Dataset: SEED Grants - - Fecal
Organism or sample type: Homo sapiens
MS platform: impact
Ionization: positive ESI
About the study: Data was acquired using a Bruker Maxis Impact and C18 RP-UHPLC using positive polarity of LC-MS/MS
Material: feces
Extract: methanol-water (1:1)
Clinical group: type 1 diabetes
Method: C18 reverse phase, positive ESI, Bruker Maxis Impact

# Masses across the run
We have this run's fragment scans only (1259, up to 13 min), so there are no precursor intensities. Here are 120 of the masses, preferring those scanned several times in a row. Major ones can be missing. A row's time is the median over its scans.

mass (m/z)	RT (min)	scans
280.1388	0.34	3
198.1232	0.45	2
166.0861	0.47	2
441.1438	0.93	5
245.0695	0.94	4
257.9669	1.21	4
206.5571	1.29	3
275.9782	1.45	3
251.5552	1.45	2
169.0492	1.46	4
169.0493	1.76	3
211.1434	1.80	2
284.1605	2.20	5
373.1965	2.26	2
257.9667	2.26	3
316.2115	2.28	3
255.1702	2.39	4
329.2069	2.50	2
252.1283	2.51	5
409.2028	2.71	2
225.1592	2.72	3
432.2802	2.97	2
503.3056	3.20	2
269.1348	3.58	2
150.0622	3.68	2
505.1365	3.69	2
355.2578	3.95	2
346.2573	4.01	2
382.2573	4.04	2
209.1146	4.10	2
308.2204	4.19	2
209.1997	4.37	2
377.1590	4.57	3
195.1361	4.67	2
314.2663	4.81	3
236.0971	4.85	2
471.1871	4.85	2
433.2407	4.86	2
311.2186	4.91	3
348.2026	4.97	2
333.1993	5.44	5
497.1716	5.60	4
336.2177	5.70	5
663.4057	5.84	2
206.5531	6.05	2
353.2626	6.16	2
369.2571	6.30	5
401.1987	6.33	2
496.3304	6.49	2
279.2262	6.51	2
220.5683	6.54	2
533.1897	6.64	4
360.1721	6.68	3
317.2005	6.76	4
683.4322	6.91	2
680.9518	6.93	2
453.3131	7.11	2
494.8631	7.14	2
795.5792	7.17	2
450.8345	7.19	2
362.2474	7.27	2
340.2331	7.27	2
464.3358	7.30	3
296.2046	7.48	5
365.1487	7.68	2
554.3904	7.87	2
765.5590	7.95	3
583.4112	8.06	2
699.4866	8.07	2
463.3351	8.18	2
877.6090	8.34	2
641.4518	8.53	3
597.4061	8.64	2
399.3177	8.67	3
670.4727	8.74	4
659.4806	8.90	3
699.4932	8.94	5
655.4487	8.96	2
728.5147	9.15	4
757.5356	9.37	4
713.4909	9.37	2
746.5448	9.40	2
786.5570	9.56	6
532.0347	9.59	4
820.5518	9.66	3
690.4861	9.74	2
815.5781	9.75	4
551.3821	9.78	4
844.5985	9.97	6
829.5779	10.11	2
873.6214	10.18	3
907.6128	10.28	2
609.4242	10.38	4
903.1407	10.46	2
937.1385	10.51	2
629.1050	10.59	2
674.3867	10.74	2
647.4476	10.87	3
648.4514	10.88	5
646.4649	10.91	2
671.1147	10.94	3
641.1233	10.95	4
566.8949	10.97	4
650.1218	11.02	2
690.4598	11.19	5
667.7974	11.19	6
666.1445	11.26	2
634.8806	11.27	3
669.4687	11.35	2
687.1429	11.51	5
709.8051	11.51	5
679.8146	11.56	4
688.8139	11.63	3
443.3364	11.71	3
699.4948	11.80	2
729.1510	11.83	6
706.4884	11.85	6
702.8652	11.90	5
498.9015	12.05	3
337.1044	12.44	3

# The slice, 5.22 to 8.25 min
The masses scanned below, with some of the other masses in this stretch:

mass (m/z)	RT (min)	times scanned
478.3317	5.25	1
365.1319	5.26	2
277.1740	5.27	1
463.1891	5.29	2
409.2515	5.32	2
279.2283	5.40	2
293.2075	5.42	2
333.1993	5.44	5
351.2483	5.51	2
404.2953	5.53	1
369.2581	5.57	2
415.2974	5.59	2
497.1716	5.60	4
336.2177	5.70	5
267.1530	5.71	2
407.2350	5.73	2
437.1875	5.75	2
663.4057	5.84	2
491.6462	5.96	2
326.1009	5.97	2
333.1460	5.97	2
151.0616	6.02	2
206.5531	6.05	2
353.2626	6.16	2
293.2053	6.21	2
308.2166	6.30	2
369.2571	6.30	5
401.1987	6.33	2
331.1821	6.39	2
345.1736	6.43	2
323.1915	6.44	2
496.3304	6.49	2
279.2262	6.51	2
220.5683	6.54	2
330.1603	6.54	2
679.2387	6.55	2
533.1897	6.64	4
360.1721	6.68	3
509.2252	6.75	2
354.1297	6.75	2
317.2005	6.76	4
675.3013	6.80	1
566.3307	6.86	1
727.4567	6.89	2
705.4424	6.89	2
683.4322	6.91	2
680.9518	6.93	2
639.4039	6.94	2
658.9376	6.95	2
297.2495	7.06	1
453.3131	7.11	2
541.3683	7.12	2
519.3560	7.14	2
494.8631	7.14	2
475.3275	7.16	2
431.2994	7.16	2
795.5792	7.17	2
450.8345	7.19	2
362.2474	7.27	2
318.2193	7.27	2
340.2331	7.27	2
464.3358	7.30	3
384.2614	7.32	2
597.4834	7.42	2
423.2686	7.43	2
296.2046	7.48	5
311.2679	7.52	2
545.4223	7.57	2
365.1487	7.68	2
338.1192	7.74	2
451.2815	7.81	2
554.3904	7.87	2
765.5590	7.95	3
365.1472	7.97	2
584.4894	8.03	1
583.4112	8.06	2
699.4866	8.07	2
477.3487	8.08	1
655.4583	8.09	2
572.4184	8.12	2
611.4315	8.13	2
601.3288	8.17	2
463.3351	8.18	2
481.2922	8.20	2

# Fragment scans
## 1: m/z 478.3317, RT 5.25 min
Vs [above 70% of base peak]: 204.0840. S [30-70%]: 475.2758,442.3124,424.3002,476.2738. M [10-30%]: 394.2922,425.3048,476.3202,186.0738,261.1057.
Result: Mass differences fit 2 H2O to 442.3124, 3 H2O to 424.3002.

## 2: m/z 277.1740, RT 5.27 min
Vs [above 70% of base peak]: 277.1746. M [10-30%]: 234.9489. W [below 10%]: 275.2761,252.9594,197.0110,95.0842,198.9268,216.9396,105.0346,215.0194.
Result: No annotation.

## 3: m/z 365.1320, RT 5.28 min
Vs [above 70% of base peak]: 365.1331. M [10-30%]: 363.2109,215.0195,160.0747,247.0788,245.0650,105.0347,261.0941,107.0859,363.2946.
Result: Tentative composition C20H22NaO5+. This ion alone may not settle the call.

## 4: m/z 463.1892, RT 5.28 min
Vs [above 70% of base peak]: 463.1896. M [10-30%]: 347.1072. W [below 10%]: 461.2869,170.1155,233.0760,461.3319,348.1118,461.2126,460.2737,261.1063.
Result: Tentative composition C22H32NaO9+. A better scan would help confirm this.

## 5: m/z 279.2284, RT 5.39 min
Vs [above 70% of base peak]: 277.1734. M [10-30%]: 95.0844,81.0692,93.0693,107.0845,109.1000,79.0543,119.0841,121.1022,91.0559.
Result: Not annotated.

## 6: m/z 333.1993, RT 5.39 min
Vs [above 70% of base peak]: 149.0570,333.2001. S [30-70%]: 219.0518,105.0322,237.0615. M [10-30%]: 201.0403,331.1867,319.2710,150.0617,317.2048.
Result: Likely calcium adduct ion: CaC15H35NO2S+. (p = 0.57)

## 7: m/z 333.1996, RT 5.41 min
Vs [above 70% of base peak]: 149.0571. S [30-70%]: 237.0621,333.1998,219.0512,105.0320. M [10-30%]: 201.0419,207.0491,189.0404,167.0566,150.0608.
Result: Likely calcium adduct ion: CaC15H35NO2S+. (p = 0.57)

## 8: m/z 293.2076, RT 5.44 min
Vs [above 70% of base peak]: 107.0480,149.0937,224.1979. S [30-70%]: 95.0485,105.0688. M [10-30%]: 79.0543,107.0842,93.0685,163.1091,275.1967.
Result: Mass differences fit H2O to 275.1967.

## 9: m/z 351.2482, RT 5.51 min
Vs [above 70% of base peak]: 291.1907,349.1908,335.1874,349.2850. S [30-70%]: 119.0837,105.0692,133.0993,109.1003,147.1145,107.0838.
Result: Not annotated.

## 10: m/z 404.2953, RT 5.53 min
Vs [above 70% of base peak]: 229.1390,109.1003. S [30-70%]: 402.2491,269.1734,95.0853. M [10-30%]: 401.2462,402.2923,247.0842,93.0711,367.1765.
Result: Small ions: 93.0711 C7H9+.

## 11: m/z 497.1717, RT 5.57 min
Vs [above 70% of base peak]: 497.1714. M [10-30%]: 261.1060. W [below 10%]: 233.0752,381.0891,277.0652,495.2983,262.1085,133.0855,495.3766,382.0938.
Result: Not annotated.

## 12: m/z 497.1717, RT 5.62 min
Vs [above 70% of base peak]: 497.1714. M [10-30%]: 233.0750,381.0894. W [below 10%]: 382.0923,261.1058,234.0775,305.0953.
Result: Tentative composition C23H29O12+. The call may need more than this one scan.

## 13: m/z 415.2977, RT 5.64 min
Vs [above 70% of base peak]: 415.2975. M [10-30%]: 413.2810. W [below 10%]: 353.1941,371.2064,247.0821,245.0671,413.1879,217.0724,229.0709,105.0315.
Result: Candidate ion formulas, none certain: C25H39N2O3+ 0.25.

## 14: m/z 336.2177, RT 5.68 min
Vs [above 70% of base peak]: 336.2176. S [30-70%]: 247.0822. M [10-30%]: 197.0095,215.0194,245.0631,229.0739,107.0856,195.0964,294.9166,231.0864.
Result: Tentative composition C19H30NO4+. The call may need more than this one scan.

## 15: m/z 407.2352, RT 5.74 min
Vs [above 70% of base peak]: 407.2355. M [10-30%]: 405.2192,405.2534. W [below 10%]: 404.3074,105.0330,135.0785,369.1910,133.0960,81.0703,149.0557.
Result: Small ions: 133.0960 C5H13N2O2+.

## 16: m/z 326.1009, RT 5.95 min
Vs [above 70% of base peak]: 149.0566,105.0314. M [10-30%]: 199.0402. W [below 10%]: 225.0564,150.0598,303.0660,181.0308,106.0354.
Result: Unknown.

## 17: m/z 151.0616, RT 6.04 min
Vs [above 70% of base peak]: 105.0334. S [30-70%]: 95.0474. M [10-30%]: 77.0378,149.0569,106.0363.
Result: C6H7N4O+; most likely C6H6N4O as [M+H]+. No structure assigned. A better scan would help confirm this. (p = 0.83)

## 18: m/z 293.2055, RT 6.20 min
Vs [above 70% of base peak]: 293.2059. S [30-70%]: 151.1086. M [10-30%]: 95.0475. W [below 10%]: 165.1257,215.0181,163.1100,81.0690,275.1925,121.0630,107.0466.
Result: Tentative composition C16H30NaO3+. A better scan would help confirm this. (p = 0.58).
Annotated peaks:
- 293.2059 precursor
- 165.1257 C9H18NaO+ loss of C7H12O2
- 163.1100 C9H16NaO+ loss of C7H14O2
- 151.1086 C8H16NaO+ loss of C8H14O2
- 121.0630 C6H10NaO+ loss of C10H20O2
- 107.0466 C5H8NaO+ loss of C11H22O2

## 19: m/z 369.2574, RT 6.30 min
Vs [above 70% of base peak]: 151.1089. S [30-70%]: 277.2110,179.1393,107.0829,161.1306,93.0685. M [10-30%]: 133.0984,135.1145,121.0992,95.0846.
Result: Unknown.

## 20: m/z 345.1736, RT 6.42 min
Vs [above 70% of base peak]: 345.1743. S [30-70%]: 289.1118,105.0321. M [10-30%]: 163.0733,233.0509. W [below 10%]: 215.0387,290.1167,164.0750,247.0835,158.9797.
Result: Tentative composition C20H25O5+. The call may need more than this one scan.

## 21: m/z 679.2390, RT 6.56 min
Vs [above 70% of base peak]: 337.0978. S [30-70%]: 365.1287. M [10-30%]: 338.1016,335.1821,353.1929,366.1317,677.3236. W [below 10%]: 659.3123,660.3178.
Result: Candidate ion formulas, none certain: C36H39O13+ 0.20.

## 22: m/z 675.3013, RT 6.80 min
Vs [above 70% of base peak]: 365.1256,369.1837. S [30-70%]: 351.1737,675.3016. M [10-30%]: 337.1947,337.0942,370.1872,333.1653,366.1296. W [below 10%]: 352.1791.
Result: No annotation.

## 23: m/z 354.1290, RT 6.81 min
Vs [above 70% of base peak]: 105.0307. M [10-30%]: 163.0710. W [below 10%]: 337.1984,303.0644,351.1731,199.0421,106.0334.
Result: Candidate ion formulas, none certain: C16H21FN3O3S+ 0.21.

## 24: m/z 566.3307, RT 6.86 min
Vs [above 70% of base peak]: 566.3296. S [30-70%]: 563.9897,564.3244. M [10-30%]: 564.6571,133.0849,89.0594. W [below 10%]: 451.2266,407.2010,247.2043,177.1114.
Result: Small ions: 89.0594 C4H9O2+.

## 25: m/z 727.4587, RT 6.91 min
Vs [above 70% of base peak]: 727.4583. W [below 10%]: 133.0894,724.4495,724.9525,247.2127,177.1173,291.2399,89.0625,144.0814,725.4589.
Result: Tentative composition C37H68NaO12+. This ion alone may not settle the call.

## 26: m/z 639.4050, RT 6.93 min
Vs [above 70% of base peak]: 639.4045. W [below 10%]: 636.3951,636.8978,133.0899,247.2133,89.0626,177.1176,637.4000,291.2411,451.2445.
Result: Tentative composition C33H60NaO10+. This ion alone may not settle the call.

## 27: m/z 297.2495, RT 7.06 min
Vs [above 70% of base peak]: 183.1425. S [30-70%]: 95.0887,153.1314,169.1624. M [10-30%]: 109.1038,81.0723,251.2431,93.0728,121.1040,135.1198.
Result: Mass differences fit CH2O2 to 251.2431.

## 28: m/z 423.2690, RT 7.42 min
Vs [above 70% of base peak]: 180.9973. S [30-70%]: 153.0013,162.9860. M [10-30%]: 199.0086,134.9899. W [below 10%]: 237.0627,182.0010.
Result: Candidate ion formulas, none certain: C23H39N2O3S+ 0.21.

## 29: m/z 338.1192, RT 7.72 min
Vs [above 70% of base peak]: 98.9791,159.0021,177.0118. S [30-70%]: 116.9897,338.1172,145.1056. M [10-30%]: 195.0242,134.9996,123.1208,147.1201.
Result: Candidate ion formulas, none certain: C15H20N3O4S+ 0.12.

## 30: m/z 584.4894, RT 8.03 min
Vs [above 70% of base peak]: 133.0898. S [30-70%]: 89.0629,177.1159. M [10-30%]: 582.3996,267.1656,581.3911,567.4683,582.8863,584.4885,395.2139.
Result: Tentative composition C34H66NO6+.

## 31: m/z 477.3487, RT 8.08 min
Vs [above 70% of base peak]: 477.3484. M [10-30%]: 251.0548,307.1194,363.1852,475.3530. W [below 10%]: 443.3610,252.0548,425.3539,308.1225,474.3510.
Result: Mass differences fit H2S to 443.3610.

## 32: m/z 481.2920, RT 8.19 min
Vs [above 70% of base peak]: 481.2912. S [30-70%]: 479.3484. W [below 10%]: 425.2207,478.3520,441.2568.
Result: Tentative composition C32H37N2O2+. A better scan would help confirm this.

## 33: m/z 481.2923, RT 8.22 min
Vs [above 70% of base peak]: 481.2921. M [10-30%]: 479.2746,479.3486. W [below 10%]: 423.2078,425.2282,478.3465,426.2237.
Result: Tentative composition C32H37N2O2+.

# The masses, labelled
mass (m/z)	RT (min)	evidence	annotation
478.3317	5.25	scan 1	not assigned
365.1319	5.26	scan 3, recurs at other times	tentatively C20H22NaO5+ (perhaps background, or a peak's tail)
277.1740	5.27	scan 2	not assigned
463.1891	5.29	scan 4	tentatively C22H32NaO9+
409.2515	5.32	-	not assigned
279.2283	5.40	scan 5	not assigned
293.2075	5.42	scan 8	not assigned
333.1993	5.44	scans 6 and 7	probably a calcium adduct ion
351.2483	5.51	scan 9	not assigned
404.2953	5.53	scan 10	not assigned
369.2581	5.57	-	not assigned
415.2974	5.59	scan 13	not assigned
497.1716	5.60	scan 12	tentatively C23H29O12+
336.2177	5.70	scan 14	tentatively C19H30NO4+
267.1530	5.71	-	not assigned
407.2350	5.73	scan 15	not assigned
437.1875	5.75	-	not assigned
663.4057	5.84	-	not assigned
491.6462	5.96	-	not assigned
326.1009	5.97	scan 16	not assigned
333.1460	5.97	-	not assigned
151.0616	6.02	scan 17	probably C6H6N4O [M+H]+
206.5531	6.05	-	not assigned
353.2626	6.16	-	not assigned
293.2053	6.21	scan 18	tentatively C16H30NaO3+
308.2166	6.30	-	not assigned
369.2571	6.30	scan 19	not assigned
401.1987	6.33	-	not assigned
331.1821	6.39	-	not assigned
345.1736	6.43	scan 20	tentatively C20H25O5+
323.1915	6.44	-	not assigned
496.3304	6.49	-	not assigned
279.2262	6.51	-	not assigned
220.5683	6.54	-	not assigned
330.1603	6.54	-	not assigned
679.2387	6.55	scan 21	not assigned
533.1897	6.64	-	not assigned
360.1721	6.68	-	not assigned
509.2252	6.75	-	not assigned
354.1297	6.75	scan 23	not assigned
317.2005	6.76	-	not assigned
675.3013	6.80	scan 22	not assigned
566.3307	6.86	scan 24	not assigned
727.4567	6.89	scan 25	tentatively C37H68NaO12+, in a PEG-type series, so probably a contaminant
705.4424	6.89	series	probably an ethoxylated polymer, one of a series with steps of C2H4O
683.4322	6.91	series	probably an ethoxylated polymer, one of a series with steps of C2H4O
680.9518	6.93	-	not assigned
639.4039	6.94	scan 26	tentatively C33H60NaO10+, in a PEG-type series, so probably a contaminant
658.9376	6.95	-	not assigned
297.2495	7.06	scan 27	not assigned
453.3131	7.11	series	probably an ethoxylated polymer, one of a series with steps of C2H4O
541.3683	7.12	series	probably an ethoxylated polymer, one of a series with steps of C2H4O
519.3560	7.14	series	probably an ethoxylated polymer, one of a series with steps of C2H4O
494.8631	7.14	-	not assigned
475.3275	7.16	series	probably an ethoxylated polymer, one of a series with steps of C2H4O
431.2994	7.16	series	probably an ethoxylated polymer, one of a series with steps of C2H4O
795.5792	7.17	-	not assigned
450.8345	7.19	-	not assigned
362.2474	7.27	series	probably an ethoxylated polymer, one of a series with steps of C2H4O
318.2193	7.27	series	probably an ethoxylated polymer, one of a series with steps of C2H4O
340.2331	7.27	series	probably an ethoxylated polymer, one of a series with steps of C2H4O
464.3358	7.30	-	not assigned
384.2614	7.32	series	probably an ethoxylated polymer, one of a series with steps of C2H4O
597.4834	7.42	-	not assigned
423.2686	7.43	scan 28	not assigned
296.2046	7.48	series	probably an ethoxylated polymer, one of a series with steps of C2H4O
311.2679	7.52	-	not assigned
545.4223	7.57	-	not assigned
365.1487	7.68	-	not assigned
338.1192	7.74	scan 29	not assigned
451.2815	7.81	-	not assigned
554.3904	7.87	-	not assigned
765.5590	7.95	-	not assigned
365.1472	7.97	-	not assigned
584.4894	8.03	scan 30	tentatively C34H66NO6+
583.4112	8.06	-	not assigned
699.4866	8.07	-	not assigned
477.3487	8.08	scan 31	not assigned
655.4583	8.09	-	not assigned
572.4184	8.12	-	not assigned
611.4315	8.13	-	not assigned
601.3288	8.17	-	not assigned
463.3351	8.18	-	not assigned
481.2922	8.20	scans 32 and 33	tentatively C32H37N2O2+